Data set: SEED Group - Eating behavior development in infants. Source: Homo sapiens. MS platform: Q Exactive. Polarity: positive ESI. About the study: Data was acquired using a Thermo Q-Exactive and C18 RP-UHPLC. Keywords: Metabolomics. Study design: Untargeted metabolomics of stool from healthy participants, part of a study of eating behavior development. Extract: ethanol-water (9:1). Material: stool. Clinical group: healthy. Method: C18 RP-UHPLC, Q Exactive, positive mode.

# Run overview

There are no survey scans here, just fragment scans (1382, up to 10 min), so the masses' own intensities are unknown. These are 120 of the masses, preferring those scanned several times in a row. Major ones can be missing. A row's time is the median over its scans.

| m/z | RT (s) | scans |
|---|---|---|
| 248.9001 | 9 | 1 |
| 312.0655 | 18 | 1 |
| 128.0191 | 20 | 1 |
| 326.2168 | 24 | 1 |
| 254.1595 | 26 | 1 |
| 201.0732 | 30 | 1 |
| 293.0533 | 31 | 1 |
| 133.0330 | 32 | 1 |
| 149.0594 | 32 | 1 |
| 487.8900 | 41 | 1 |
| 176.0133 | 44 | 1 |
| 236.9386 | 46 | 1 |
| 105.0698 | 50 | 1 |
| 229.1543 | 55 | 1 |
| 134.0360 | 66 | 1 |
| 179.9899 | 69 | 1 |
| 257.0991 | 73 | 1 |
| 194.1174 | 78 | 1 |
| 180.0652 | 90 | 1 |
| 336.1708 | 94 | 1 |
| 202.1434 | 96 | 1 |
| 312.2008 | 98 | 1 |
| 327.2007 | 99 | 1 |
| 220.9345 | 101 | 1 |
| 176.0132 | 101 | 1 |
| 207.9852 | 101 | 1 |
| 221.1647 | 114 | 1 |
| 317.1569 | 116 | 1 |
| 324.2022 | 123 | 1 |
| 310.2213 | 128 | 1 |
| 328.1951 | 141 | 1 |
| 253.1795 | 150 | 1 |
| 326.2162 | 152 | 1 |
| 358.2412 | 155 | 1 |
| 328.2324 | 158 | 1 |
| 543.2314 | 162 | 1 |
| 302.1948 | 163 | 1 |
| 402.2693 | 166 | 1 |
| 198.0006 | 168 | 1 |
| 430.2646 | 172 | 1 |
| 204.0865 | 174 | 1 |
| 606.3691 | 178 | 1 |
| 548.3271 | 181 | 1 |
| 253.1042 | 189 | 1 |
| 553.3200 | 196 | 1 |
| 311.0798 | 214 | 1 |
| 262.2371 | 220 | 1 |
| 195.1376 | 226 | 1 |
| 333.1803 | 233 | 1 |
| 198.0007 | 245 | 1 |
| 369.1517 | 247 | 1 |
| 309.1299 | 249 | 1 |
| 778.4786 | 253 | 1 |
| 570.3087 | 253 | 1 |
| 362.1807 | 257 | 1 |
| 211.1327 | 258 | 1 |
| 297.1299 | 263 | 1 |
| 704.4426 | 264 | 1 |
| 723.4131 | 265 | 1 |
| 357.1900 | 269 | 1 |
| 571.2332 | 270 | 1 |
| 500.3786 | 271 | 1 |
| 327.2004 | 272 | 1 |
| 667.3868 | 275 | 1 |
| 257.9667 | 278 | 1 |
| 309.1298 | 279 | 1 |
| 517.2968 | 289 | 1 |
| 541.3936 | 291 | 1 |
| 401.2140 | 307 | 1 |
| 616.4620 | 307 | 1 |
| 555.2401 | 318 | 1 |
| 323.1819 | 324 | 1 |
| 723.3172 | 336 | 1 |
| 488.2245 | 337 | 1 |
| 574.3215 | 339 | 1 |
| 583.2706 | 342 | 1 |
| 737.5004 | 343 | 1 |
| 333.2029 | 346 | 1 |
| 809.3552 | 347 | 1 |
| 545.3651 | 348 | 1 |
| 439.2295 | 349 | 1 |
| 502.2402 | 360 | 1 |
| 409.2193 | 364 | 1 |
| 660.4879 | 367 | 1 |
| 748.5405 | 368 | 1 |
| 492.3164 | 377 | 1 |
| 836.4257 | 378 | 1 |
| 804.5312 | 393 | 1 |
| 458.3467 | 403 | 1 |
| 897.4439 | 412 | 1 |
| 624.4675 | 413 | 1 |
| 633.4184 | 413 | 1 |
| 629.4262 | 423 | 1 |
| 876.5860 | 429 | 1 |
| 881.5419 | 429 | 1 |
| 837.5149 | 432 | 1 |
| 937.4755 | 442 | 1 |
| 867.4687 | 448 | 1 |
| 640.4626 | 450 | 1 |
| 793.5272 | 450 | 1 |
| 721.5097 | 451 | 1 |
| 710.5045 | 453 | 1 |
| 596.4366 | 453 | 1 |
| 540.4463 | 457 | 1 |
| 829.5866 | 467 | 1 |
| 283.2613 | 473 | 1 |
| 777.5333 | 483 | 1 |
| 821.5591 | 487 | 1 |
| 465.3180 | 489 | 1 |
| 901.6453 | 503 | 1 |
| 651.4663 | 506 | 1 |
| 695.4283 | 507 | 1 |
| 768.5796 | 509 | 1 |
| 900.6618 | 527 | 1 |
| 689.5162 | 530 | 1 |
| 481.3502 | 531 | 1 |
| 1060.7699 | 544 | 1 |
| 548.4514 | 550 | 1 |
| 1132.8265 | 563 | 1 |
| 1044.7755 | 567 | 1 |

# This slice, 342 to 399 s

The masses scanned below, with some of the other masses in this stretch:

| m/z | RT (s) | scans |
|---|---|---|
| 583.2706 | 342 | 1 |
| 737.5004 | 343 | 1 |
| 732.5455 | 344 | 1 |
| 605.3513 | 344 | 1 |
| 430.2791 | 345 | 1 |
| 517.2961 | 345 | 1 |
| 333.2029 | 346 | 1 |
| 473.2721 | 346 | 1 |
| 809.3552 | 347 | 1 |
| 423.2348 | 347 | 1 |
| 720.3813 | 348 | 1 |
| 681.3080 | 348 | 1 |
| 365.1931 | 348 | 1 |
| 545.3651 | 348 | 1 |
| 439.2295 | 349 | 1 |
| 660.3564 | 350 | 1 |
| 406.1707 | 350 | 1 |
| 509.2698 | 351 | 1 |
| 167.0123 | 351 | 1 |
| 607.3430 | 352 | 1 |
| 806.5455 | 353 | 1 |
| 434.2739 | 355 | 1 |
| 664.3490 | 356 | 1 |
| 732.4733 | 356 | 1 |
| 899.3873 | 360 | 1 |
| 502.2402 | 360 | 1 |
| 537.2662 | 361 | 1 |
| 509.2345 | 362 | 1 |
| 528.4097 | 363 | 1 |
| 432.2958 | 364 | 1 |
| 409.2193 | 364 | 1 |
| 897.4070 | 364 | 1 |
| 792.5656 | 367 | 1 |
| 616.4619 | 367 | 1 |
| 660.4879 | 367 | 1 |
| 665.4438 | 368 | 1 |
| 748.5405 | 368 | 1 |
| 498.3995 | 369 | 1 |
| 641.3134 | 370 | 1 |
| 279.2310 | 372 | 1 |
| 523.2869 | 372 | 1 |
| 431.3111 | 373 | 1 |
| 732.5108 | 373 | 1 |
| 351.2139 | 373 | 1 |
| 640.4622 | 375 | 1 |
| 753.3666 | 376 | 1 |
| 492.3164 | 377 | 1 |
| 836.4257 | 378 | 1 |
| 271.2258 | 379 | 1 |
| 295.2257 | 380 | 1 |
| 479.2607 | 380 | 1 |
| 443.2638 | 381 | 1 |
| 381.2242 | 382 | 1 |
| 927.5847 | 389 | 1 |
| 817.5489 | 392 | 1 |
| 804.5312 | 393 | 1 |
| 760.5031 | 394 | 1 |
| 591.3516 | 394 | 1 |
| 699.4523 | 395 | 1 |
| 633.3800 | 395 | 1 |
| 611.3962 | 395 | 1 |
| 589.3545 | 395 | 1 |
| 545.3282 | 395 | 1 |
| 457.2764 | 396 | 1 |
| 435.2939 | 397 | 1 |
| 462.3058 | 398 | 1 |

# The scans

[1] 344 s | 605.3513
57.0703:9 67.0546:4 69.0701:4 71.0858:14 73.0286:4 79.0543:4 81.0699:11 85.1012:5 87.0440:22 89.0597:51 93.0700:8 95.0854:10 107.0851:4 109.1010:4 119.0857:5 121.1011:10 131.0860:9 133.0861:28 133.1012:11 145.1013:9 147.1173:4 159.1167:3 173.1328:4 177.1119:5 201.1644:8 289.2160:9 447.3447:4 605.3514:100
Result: C28H54NaO12+; most likely C28H54O12 as [M+Na]+. No structure assigned. Another ion of the same compound would help confirm this.
Peaks:
  m/z 57.0703 C4H9+
  m/z 67.0546 C5H7+
  m/z 69.0701 C5H9+
  m/z 71.0858 C5H11+
  m/z 73.0286 C3H5O2+
  m/z 79.0543 C6H7+
  m/z 81.0699 C6H9+
  m/z 85.1012 C6H13+
  m/z 87.0440 C4H7O2+
  m/z 89.0597 C4H9O2+
  m/z 93.0700 C7H9+
  m/z 95.0854 C7H11+
  m/z 107.0851 C8H11+
  m/z 109.1010 C8H13+
  m/z 119.0857 C9H11+
  m/z 121.1011 C9H13+
  m/z 131.0860 C10H11+
  m/z 145.1013 C11H13+
  m/z 147.1173 C11H15+
  m/z 159.1167 C12H15+
  m/z 173.1328 C13H17+
  m/z 177.1119 C8H17O4+
  m/z 201.1644 C15H21+
  m/z 289.2160 C19H29O2+
  m/z 447.3447 C26H48NaO4+
  m/z 605.3514 C28H54NaO12+ precursor

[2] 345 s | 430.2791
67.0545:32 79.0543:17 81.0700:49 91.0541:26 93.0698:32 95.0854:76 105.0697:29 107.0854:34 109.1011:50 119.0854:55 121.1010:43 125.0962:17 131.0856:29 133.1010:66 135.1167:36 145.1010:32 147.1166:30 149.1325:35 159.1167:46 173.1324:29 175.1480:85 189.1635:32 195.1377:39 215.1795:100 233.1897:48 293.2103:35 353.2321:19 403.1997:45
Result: C22H40NO7+; most likely C22H36O7 as [M+NH4]+. No structure assigned.
Peaks:
  m/z 67.0545 C5H7+
  m/z 79.0543 C6H7+
  m/z 81.0700 C6H9+
  m/z 91.0541 C7H7+
  m/z 93.0698 C7H9+
  m/z 95.0854 C7H11+
  m/z 105.0697 C8H9+
  m/z 107.0854 C8H11+
  m/z 109.1011 C8H13+
  m/z 119.0854 C9H11+
  m/z 121.1010 C9H13+
  m/z 125.0962 C8H13O+
  m/z 131.0856 C10H11+
  m/z 135.1167 C10H15+
  m/z 145.1010 C11H13+
  m/z 147.1166 C11H15+
  m/z 149.1325 C11H17+
  m/z 159.1167 C12H15+
  m/z 173.1324 C13H17+
  m/z 175.1480 C13H19+
  m/z 189.1635 C14H21+
  m/z 195.1377 C12H19O2+
  m/z 215.1795 C16H23+
  m/z 233.1897 C16H25O+
  m/z 293.2103 C18H29O3+
  m/z 353.2321 C20H33O5+ loss of C2H7NO2

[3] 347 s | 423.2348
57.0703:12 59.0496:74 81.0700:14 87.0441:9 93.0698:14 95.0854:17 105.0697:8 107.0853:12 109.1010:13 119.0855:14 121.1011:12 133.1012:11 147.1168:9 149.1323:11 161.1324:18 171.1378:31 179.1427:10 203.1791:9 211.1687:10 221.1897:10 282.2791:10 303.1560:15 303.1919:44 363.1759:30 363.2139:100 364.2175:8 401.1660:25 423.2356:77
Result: C21H36NaO7+; most likely C21H36O7 as [M+Na]+. No structure assigned.
Peaks:
  m/z 57.0703 C4H9+
  m/z 59.0496 C3H7O+
  m/z 81.0700 C6H9+
  m/z 87.0441 C4H7O2+
  m/z 93.0698 C7H9+
  m/z 95.0854 C7H11+
  m/z 105.0697 C8H9+
  m/z 107.0853 C8H11+
  m/z 109.1010 C8H13+
  m/z 119.0855 C9H11+
  m/z 121.1011 C9H13+
  m/z 147.1168 C11H15+
  m/z 149.1323 C11H17+
  m/z 161.1324 C12H17+
  m/z 171.1378 C10H19O2+
  m/z 179.1427 C12H19O+
  m/z 203.1791 C15H23+
  m/z 211.1687 C13H23O2+
  m/z 221.1897 C15H25O+
  m/z 303.1560 C16H24NaO4+
  m/z 303.1919 C17H28NaO3+
  m/z 363.1759 C18H28NaO6+ loss of C3H8O
  m/z 363.2139 C19H32NaO5+ loss of C2H4O2
  m/z 423.2356 C21H36NaO7+ precursor

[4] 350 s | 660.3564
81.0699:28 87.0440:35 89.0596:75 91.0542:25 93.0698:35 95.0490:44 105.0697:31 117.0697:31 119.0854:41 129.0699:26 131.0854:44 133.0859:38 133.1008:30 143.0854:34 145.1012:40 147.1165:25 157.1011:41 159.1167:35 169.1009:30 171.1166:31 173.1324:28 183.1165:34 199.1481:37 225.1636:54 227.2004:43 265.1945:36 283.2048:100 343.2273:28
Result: C32H54NO13+; most likely C32H50O13 as [M+NH4]+. No structure assigned. Likely class: Prenol lipids.
Peaks:
  m/z 81.0699 C6H9+
  m/z 87.0440 C4H7O2+
  m/z 89.0596 C4H9O2+
  m/z 91.0542 C7H7+
  m/z 93.0698 C7H9+
  m/z 95.0490 C6H7O+
  m/z 105.0697 C8H9+
  m/z 117.0697 C9H9+
  m/z 119.0854 C9H11+
  m/z 129.0699 C10H9+
  m/z 131.0854 C10H11+
  m/z 143.0854 C11H11+
  m/z 145.1012 C11H13+
  m/z 147.1165 C11H15+
  m/z 157.1011 C12H13+
  m/z 159.1167 C12H15+
  m/z 169.1009 C13H13+
  m/z 171.1166 C13H15+
  m/z 173.1324 C13H17+
  m/z 183.1165 C14H15+
  m/z 199.1481 C15H19+
  m/z 225.1636 C17H21+
  m/z 227.2004 C14H27O2+
  m/z 265.1945 C20H25+
  m/z 283.2048 C20H27O+
  m/z 343.2273 C22H31O3+

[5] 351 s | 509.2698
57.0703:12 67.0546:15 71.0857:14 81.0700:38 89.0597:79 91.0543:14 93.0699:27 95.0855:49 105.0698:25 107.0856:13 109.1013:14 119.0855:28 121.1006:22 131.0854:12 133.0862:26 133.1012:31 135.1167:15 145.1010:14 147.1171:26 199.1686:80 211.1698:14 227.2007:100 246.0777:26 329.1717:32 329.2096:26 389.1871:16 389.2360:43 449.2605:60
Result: Small ions: 147.1171 C11H15+, 145.1010 C11H13+, 135.1167 C10H15+, 131.0854 C10H11+, 121.1006 C9H13+, 119.0855 C9H11+, 109.1013 C8H13+, 107.0856 C8H11+, 105.0698 C8H9+, 95.0855 C7H11+, 93.0699 C7H9+, 91.0543 C7H7+, 89.0597 C4H9O2+, 81.0700 C6H9+, 71.0857 C5H11+, 67.0546 C5H7+, 57.0703 C4H9+. Often a marker: 89.0597 (polyethylene glycol unit); isomers are possible. Formula candidates: C22H41N2O11+ 0.19.

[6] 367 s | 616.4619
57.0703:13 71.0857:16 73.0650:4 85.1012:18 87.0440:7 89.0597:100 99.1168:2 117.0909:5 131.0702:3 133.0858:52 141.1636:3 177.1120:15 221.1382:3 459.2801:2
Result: C30H66NO11+; most likely C30H62O11 as [M+NH4]+. No structure assigned. Likely class: Organooxygen compounds.
Candidates for C30H62O11 [M+NH4]+, with the chance of each:
  CCCCCCCCCCOCCOCCOCCOCCOCCOCCOCCOCCOCCOCCO (0.46)
  other (0.54)
Peaks:
  m/z 57.0703 C4H9+
  m/z 71.0857 C5H11+
  m/z 73.0650 C4H9O+
  m/z 85.1012 C6H13+
  m/z 87.0440 C4H7O2+
  m/z 89.0597 C4H9O2+
  m/z 117.0909 C6H13O2+
  m/z 177.1120 C8H17O4+

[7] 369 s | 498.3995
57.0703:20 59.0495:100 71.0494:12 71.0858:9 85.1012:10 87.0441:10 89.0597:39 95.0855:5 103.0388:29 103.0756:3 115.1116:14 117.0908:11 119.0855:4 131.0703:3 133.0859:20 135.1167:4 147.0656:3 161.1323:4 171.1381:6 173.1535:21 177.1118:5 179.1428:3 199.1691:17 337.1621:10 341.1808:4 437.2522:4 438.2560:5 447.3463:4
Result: C25H56NO8+; most likely C25H52O8 as [M+NH4]+. No structure assigned.
Candidates for C25H52O8 [M+NH4]+, with the chance of each:
  CCCCOCC(C)OCC(C)OCC(C)OCC(C)OCC(C)OCC(C)OCC(C)O (0.36)
  CCCCOC(C)COC(C)COC(C)COC(C)COC(C)COC(C)COC(C)CO (0.07)
  CCC(C)OCC(C)OCC(C)OCC(C)OCC(C)OCC(C)OCC(C)OCC(C)O (0.05)
  CC(C)COC(C)COC(C)COC(C)COC(C)COC(C)COC(C)COC(C)CO (0.04)
  other (0.48)
Peaks:
  m/z 57.0703 C4H9+
  m/z 59.0495 C3H7O+
  m/z 71.0494 C4H7O+
  m/z 71.0858 C5H11+
  m/z 85.1012 C6H13+
  m/z 87.0441 C4H7O2+
  m/z 89.0597 C4H9O2+
  m/z 95.0855 C7H11+
  m/z 103.0388 C4H7O3+
  m/z 115.1116 C7H15O+
  m/z 117.0908 C6H13O2+
  m/z 119.0855 C9H11+
  m/z 161.1323 C12H17+
  m/z 171.1381 C10H19O2+
  m/z 173.1535 C10H21O2+
  m/z 177.1118 C8H17O4+
  m/z 199.1691 C12H23O2+

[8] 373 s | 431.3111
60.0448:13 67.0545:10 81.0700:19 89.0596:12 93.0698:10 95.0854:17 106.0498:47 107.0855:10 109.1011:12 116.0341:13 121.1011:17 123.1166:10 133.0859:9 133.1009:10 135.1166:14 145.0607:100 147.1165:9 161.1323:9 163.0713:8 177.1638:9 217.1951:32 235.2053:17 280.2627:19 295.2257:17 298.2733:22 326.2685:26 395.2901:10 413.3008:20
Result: C22H43N2O6+; most likely C22H42N2O6 as [M+H]+. No structure assigned. Likely class: Carboxylic acids and derivatives.
Peaks:
  m/z 60.0448 C2H6NO+
  m/z 67.0545 C5H7+
  m/z 81.0700 C6H9+
  m/z 93.0698 C7H9+
  m/z 95.0854 C7H11+
  m/z 106.0498 C3H8NO3+
  m/z 107.0855 C8H11+
  m/z 109.1011 C8H13+
  m/z 116.0341 C4H6NO3+
  m/z 121.1011 C9H13+
  m/z 123.1166 C9H15+
  m/z 135.1166 C10H15+
  m/z 145.0607 C5H9N2O3+
  m/z 147.1165 C11H15+
  m/z 161.1323 C12H17+
  m/z 163.0713 C5H11N2O4+
  m/z 177.1638 C13H21+
  m/z 217.1951 C16H25+
  m/z 235.2053 C16H27O+
  m/z 280.2627 C18H34NO+
  m/z 295.2257 C18H31O3+
  m/z 298.2733 C18H36NO2+
  m/z 326.2685 C19H36NO3+
  m/z 395.2901 C22H39N2O4+ loss of 2 H2O
  m/z 413.3008 C22H41N2O5+ loss of H2O

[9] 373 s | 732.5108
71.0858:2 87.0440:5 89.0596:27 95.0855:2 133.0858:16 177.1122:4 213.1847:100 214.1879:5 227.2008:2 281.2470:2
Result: C35H74NO14+; most likely C35H70O14 as [M+NH4]+. No structure assigned.
Candidates for C35H70O14 [M+NH4]+, with the chance of each:
  CCCCCCCCCCC(=O)OCCOCCOCCOCCOCCOCCOCCOCCOCCOCCOCCOCCO (in silico) (0.19)
  other (0.81)
Peaks:
  m/z 87.0440 C4H7O2+
  m/z 89.0596 C4H9O2+
  m/z 213.1847 C13H25O2+

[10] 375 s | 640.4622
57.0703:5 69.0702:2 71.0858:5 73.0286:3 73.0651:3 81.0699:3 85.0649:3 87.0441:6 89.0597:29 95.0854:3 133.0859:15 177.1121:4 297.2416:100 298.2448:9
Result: C32H66NO11+; most likely C32H62O11 as [M+NH4]+. No structure assigned.
Peaks:
  m/z 57.0703 C4H9+
  m/z 71.0858 C5H11+
  m/z 87.0441 C4H7O2+
  m/z 89.0597 C4H9O2+
  m/z 297.2416 C18H33O3+

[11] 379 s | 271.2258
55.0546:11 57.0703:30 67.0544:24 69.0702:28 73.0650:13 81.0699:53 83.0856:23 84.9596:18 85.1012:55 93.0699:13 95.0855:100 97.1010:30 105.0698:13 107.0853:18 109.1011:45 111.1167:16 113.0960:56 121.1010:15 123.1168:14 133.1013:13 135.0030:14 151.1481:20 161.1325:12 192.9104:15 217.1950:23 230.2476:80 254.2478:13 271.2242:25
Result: Ion formula C16H31O3+; adduct and structure open.
Peaks:
  m/z 55.0546 C4H7+
  m/z 57.0703 C4H9+
  m/z 67.0544 C5H7+
  m/z 69.0702 C5H9+
  m/z 73.0650 C4H9O+
  m/z 81.0699 C6H9+
  m/z 83.0856 C6H11+
  m/z 85.1012 C6H13+
  m/z 93.0699 C7H9+
  m/z 95.0855 C7H11+
  m/z 97.1010 C7H13+
  m/z 105.0698 C8H9+
  m/z 107.0853 C8H11+
  m/z 109.1011 C8H13+
  m/z 111.1167 C8H15+
  m/z 113.0960 C7H13O+
  m/z 121.1010 C9H13+
  m/z 123.1168 C9H15+
  m/z 151.1481 C11H19+
  m/z 217.1950 C16H25+ loss of 3 H2O
  m/z 271.2242 C16H31O3+ precursor

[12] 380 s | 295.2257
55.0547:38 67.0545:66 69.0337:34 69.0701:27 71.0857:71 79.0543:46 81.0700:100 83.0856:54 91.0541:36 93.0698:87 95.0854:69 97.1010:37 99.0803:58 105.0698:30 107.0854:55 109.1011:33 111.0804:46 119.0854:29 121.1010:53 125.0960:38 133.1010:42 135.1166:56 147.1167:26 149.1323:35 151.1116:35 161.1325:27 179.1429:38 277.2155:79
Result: C18H31O3+; most likely C18H30O3 as [M+H]+. No structure assigned. Likely class: Fatty Acyls.
Peaks:
  m/z 55.0547 C4H7+
  m/z 67.0545 C5H7+
  m/z 69.0337 C4H5O+
  m/z 69.0701 C5H9+
  m/z 71.0857 C5H11+
  m/z 79.0543 C6H7+
  m/z 81.0700 C6H9+
  m/z 83.0856 C6H11+
  m/z 91.0541 C7H7+
  m/z 93.0698 C7H9+
  m/z 95.0854 C7H11+
  m/z 97.1010 C7H13+
  m/z 99.0803 C6H11O+
  m/z 105.0698 C8H9+
  m/z 107.0854 C8H11+
  m/z 109.1011 C8H13+
  m/z 111.0804 C7H11O+
  m/z 119.0854 C9H11+
  m/z 121.1010 C9H13+
  m/z 125.0960 C8H13O+
  m/z 135.1166 C10H15+
  m/z 147.1167 C11H15+
  m/z 149.1323 C11H17+
  m/z 151.1116 C10H15O+
  m/z 161.1325 C12H17+
  m/z 179.1429 C12H19O+
  m/z 277.2155 C18H29O2+ loss of H2O

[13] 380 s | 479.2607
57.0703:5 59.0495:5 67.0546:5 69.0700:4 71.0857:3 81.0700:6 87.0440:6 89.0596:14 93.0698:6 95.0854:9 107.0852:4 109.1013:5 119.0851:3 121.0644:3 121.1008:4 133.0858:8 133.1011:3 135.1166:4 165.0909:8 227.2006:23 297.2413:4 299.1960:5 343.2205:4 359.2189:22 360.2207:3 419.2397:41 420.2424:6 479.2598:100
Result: C24H40NaO8+; most likely C24H40O8 as [M+Na]+. No structure assigned.
Peaks:
  m/z 57.0703 C4H9+
  m/z 59.0495 C3H7O+
  m/z 67.0546 C5H7+
  m/z 69.0700 C5H9+
  m/z 71.0857 C5H11+
  m/z 81.0700 C6H9+
  m/z 87.0440 C4H7O2+
  m/z 89.0596 C4H9O2+
  m/z 93.0698 C7H9+
  m/z 95.0854 C7H11+
  m/z 107.0852 C8H11+
  m/z 109.1013 C8H13+
  m/z 119.0851 C9H11+
  m/z 121.0644 C8H9O+
  m/z 121.1008 C9H13+
  m/z 135.1166 C10H15+
  m/z 165.0909 C10H13O2+
  m/z 227.2006 C14H27O2+
  m/z 359.2189 C20H32NaO4+
  m/z 419.2397 C22H36NaO6+ loss of C2H4O2
  m/z 479.2598 C24H40NaO8+ precursor

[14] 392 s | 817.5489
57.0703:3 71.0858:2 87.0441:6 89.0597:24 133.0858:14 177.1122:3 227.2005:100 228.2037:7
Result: [M+H]+ of C40H80O16; a weak lead is CCCCCCCCCCCC(=O)OCCOCCOCCOCCOCCOCCOCCOCCOCCOCCOCCOCCOCCOCCO or something close to it.
Peaks:
  m/z 87.0441 C4H7O2+
  m/z 89.0597 C4H9O2+
  m/z 227.2005 C14H27O2+

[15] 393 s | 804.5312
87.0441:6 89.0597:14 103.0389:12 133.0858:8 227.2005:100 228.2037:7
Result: [M+NH4]+ of C38H74O16; a weak lead is CCCCCCCCCCCC(=O)OCCOCCOCCOCCOCCOCCOCCOCCOCCOCCOCCOCCOCC(=O)O or something close to it. Likely class: Carboxylic acids and derivatives.
Peaks:
  m/z 87.0441 C4H7O2+
  m/z 89.0597 C4H9O2+
  m/z 103.0389 C4H7O3+
  m/z 227.2005 C14H27O2+

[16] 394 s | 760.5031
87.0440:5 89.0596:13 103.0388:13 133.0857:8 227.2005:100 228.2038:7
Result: [M+NH4]+ of C36H70O15; a weak lead is CCCCCCCCCCCC(=O)OCCOCCOCCOCCOCCOCCOCCOCCOCCOCCOCCOCC(=O)O or something close to it. Likely class: Carboxylic acids and derivatives.
Peaks:
  m/z 87.0440 C4H7O2+
  m/z 89.0596 C4H9O2+
  m/z 103.0388 C4H7O3+
  m/z 227.2005 C14H27O2+

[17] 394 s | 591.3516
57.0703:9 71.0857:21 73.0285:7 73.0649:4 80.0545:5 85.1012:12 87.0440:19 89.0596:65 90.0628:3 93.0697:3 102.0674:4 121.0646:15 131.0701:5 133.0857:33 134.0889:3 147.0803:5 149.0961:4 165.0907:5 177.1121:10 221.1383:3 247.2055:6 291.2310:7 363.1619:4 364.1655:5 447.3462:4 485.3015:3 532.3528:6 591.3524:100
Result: Best ion formula, uncertain: C28H54NaO11+. What was isolated is the M+2 isotope of that ion.

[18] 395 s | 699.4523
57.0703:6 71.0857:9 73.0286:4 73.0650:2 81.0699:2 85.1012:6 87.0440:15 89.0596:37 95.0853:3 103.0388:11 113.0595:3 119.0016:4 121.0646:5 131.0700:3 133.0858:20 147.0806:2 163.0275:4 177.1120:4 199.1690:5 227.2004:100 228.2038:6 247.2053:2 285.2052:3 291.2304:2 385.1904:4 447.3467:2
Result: [M+H]+ of C34H66O14; a weak lead is CCCCCCCCCCCC(=O)OCCOCCOCCOCCOCCOCCOCCOCCOCCOCCOCC(=O)O or something close to it.
Peaks:
  m/z 57.0703 C4H9+
  m/z 71.0857 C5H11+
  m/z 85.1012 C6H13+
  m/z 87.0440 C4H7O2+
  m/z 89.0596 C4H9O2+
  m/z 103.0388 C4H7O3+
  m/z 121.0646 C8H9O+
  m/z 177.1120 C8H17O4+
  m/z 199.1690 C12H23O2+
  m/z 227.2004 C14H27O2+

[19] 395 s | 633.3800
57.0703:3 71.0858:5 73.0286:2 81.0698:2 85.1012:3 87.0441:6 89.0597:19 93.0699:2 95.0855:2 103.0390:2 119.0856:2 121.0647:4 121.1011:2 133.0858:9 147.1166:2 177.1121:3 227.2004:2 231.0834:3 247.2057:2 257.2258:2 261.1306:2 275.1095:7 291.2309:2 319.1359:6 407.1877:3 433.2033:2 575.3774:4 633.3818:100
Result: [M+Na]+ of C30H58O12; a weak lead is CCCCCCCCCCCC(=O)OCCOCCOCCOCCOCCOCCOCCOCCOCC(=O)O or something close to it. Another ion of the same compound would help confirm this.
Peaks:
  m/z 57.0703 C4H9+
  m/z 71.0858 C5H11+
  m/z 73.0286 C3H5O2+
  m/z 81.0698 C6H9+
  m/z 85.1012 C6H13+
  m/z 87.0441 C4H7O2+
  m/z 89.0597 C4H9O2+
  m/z 93.0699 C7H9+
  m/z 95.0855 C7H11+
  m/z 103.0390 C4H7O3+
  m/z 119.0856 C9H11+
  m/z 121.0647 C8H9O+
  m/z 121.1011 C9H13+
  m/z 147.1166 C11H15+
  m/z 177.1121 C8H17O4+
  m/z 227.2004 C14H27O2+
  m/z 231.0834 C8H16NaO6+
  m/z 247.2057 C17H27O+
  m/z 257.2258 C19H29+
  m/z 261.1306 C10H22NaO6+
  m/z 275.1095 C10H20NaO7+
  m/z 319.1359 C12H24NaO8+
  m/z 407.1877 C16H32NaO10+
  m/z 433.2033 C18H34NaO10+
  m/z 633.3818 C30H58NaO12+ precursor

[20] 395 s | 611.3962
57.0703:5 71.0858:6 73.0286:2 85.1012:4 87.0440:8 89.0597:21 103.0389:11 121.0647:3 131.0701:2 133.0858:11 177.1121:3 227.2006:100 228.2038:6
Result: Comes out with scan 19, and the two masses fit one molecule, C30H58O12, as [M+Na]+ there and [M+H]+ here. [M+H]+ of C30H58O12; a weak lead is CCCCCCCCCCCC(=O)OCCOCCOCCOCCOCCOCCOCCOCCOCC(=O)O or something close to it.
Peaks:
  m/z 57.0703 C4H9+
  m/z 71.0858 C5H11+
  m/z 85.1012 C6H13+
  m/z 87.0440 C4H7O2+
  m/z 89.0597 C4H9O2+
  m/z 103.0389 C4H7O3+
  m/z 227.2006 C14H27O2+

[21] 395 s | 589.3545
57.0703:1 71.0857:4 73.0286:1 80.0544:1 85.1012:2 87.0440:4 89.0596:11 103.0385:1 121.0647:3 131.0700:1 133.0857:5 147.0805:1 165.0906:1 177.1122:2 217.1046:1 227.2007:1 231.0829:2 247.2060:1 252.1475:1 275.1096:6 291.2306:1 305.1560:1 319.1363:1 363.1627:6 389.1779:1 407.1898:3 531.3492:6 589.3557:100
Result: C28H54NaO11+; most likely C28H54O11 as [M+Na]+. No structure assigned.
Candidates for C28H54O11 [M+Na]+, with the chance of each:
  CCCCCCCCCCCC(=O)OCCOCCOCCOCCOCCOCCOCCOCC(=O)O (0.22)
  other (0.78)
Peaks:
  m/z 57.0703 C4H9+
  m/z 71.0857 C5H11+
  m/z 73.0286 C3H5O2+
  m/z 85.1012 C6H13+
  m/z 87.0440 C4H7O2+
  m/z 89.0596 C4H9O2+
  m/z 103.0385 C4H7O3+
  m/z 121.0647 C8H9O+
  m/z 131.0700 C6H11O3+
  m/z 147.0805 C10H11O+
  m/z 165.0906 C10H13O2+
  m/z 177.1122 C8H17O4+
  m/z 217.1046 C8H18NaO5+
  m/z 227.2007 C14H27O2+
  m/z 231.0829 C8H16NaO6+
  m/z 247.2060 C17H27O+
  m/z 275.1096 C10H20NaO7+
  m/z 305.1560 C12H26NaO7+
  m/z 319.1363 C12H24NaO8+
  m/z 389.1779 C16H30NaO9+
  m/z 589.3557 C28H54NaO11+ precursor

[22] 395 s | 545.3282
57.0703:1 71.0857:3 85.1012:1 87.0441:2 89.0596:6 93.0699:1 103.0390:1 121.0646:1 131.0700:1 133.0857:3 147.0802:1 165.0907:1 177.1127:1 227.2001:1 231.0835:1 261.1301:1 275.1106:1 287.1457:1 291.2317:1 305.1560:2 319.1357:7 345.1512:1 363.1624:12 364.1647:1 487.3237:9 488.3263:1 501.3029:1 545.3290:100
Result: [M+Na]+ of C26H50O10; a weak lead is CCCCCCCCCCCC(=O)OCCOCCOCCOCCOCCOCCOCC(=O)O or something close to it.
Peaks:
  m/z 57.0703 C4H9+
  m/z 71.0857 C5H11+
  m/z 85.1012 C6H13+
  m/z 87.0441 C4H7O2+
  m/z 89.0596 C4H9O2+
  m/z 93.0699 C7H9+
  m/z 103.0390 C4H7O3+
  m/z 121.0646 C8H9O+
  m/z 131.0700 C6H11O3+
  m/z 147.0802 C10H11O+
  m/z 165.0907 C10H13O2+
  m/z 177.1127 C8H17O4+
  m/z 227.2001 C14H27O2+
  m/z 231.0835 C8H16NaO6+
  m/z 261.1301 C10H22NaO6+
  m/z 275.1106 C10H20NaO7+
  m/z 287.1457 C12H24NaO6+
  m/z 291.2317 C19H31O2+
  m/z 305.1560 C12H26NaO7+
  m/z 319.1357 C12H24NaO8+
  m/z 345.1512 C14H26NaO8+
  m/z 363.1624 C14H28NaO9+
  m/z 545.3290 C26H50NaO10+ precursor

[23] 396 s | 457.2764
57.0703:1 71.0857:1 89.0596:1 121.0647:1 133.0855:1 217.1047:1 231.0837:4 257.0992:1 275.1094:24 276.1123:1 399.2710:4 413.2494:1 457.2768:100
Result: Likely CCCCCCCCCCCC(=O)OCCOCCOCCOCCOCC(=O)O or a close isomer (C22H42O8, [M+Na]+). Likely class: Carboxylic acids and derivatives.
Peaks:
  m/z 89.0596 C4H9O2+
  m/z 231.0837 C8H16NaO6+
  m/z 275.1094 C10H20NaO7+
  m/z 399.2710 C20H40NaO6+ loss of C2H2O2
  m/z 457.2768 C22H42NaO8+ precursor

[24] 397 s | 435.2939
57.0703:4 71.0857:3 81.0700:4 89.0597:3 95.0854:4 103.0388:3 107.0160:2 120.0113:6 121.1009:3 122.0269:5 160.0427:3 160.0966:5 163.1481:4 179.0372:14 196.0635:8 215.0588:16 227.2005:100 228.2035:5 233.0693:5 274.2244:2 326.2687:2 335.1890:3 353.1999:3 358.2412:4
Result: Comes out with scan 23, and the two masses fit one molecule, C22H42O8, as [M+Na]+ there and [M+H]+ here. [M+H]+ of C22H42O8; a weak lead is CCCCCCCCCCCC(=O)OCCOCCOCCOCCOCC(=O)O or something close to it.
Peaks:
  m/z 57.0703 C4H9+
  m/z 81.0700 C6H9+
  m/z 95.0854 C7H11+
  m/z 227.2005 C14H27O2+

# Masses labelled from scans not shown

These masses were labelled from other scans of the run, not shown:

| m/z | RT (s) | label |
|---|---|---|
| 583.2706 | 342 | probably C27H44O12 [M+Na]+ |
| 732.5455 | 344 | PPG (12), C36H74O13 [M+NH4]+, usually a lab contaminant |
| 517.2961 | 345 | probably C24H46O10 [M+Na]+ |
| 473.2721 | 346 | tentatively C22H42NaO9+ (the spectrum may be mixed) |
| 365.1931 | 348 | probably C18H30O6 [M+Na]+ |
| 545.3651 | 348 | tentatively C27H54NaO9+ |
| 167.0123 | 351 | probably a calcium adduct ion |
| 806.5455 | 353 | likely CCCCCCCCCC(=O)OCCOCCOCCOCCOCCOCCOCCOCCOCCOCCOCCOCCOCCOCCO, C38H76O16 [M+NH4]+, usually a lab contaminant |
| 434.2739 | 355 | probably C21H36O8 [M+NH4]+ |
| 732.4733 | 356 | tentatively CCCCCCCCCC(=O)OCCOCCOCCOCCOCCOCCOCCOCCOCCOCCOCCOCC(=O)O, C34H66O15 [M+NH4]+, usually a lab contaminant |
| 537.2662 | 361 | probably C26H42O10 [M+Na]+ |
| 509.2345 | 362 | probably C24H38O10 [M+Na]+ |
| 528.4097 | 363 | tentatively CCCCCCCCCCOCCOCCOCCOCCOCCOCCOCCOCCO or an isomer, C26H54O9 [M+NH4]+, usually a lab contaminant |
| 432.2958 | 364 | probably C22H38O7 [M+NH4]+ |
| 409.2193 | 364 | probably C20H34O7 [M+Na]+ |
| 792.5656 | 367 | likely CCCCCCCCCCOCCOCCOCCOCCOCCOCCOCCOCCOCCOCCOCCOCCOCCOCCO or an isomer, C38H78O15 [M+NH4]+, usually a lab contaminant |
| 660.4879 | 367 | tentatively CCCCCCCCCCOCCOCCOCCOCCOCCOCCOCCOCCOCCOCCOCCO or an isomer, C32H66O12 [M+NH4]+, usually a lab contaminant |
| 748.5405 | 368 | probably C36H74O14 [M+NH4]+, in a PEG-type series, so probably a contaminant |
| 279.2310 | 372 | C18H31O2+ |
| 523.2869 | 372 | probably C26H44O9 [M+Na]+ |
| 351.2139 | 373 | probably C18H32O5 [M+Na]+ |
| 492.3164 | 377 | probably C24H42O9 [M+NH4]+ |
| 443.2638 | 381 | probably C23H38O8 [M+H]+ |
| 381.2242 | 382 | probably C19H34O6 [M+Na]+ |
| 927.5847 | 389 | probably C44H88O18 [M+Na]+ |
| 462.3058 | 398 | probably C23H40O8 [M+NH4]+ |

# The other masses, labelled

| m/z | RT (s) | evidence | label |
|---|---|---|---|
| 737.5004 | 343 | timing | probably [M+Na]+ of the molecule that gives 732.5455 (PPG (12)), usually a lab contaminant |
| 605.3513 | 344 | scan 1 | probably C28H54O12 [M+Na]+ |
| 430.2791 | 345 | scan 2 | probably C22H36O7 [M+NH4]+ |
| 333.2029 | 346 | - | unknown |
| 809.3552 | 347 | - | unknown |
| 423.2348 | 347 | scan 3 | probably C21H36O7 [M+Na]+ |
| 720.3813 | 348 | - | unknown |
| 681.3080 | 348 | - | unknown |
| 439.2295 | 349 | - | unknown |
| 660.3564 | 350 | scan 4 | probably C32H50O13 [M+NH4]+ |
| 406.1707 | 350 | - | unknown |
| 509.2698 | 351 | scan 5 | unknown |
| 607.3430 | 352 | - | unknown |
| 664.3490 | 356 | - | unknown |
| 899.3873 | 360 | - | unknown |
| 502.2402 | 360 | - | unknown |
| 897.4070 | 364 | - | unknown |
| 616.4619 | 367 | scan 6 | probably C30H62O11 [M+NH4]+, in a PEG-type series, so probably a contaminant |
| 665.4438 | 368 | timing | probably [M+Na]+ of the molecule that gives 660.4879 (tentatively CCCCCCCCCCOCCOCCOCCOCCOCCOCCOCCOCCOCCOCCOCCO or an isomer), usually a lab contaminant |
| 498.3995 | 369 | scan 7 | probably C25H52O8 [M+NH4]+ |
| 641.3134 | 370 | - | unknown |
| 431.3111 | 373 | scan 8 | probably C22H42N2O6 [M+H]+ |
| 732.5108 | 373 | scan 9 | probably C35H70O14 [M+NH4]+ |
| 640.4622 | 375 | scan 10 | probably C32H62O11 [M+NH4]+ |
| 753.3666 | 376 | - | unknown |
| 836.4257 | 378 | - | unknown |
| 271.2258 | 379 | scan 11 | C16H31O3+ |
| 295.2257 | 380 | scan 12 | probably C18H30O3 [M+H]+ |
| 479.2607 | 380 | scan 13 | probably C24H40O8 [M+Na]+ |
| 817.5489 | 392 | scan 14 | tentatively CCCCCCCCCCCC(=O)OCCOCCOCCOCCOCCOCCOCCOCCOCCOCCOCCOCCOCCOCCO or an isomer, C40H80O16 [M+H]+, usually a lab contaminant |
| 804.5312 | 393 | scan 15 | tentatively CCCCCCCCCCCC(=O)OCCOCCOCCOCCOCCOCCOCCOCCOCCOCCOCCOCCOCC(=O)O or an isomer, C38H74O16 [M+NH4]+, usually a lab contaminant |
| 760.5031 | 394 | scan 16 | tentatively CCCCCCCCCCCC(=O)OCCOCCOCCOCCOCCOCCOCCOCCOCCOCCOCCOCC(=O)O or an isomer, C36H70O15 [M+NH4]+, usually a lab contaminant |
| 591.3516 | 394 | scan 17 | perhaps an isotope peak of C28H54NaO11+ |
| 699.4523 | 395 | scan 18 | tentatively CCCCCCCCCCCC(=O)OCCOCCOCCOCCOCCOCCOCCOCCOCCOCCOCC(=O)O or an isomer, C34H66O14 [M+H]+, usually a lab contaminant |
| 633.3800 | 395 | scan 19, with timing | probably [M+Na]+ of the molecule that gives 611.3962 (C30H58O12), usually a lab contaminant |
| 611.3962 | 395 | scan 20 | tentatively CCCCCCCCCCCC(=O)OCCOCCOCCOCCOCCOCCOCCOCCOCC(=O)O or an isomer, C30H58O12 [M+H]+, usually a lab contaminant |
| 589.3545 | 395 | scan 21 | probably C28H54O11 [M+Na]+ |
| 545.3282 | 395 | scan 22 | tentatively CCCCCCCCCCCC(=O)OCCOCCOCCOCCOCCOCCOCC(=O)O or an isomer, C26H50O10 [M+Na]+, usually a lab contaminant |
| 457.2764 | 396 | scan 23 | likely CCCCCCCCCCCC(=O)OCCOCCOCCOCCOCC(=O)O or an isomer, C22H42O8 [M+Na]+, usually a lab contaminant |
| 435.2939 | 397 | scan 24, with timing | probably [M+H]+ of the molecule that gives 457.2764 (likely CCCCCCCCCCCC(=O)OCCOCCOCCOCCOCC(=O)O or an isomer), usually a lab contaminant |

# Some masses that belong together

- At 344 s, 2 masses probably come from one molecule, PPG (12) (C36H74O13), usually a lab contaminant: 732.5455 [M+NH4]+ and 737.5004 [M+Na]+.
- At 367 s, 2 masses probably come from one molecule, tentatively CCCCCCCCCCOCCOCCOCCOCCOCCOCCOCCOCCOCCOCCOCCO or an isomer (C32H66O12), usually a lab contaminant: 660.4879 [M+NH4]+ and 665.4438 [M+Na]+.
- At 395 s, 2 masses probably come from one molecule, tentatively CCCCCCCCCCCC(=O)OCCOCCOCCOCCOCCOCCOCCOCCOCC(=O)O or an isomer (C30H58O12), usually a lab contaminant: 611.3962 [M+H]+ and 633.3800 [M+Na]+.
- At 396 s, 2 masses probably come from one molecule, likely CCCCCCCCCCCC(=O)OCCOCCOCCOCCOCC(=O)O or an isomer (C22H42O8), usually a lab contaminant: 457.2764 [M+Na]+ and 435.2939 [M+H]+.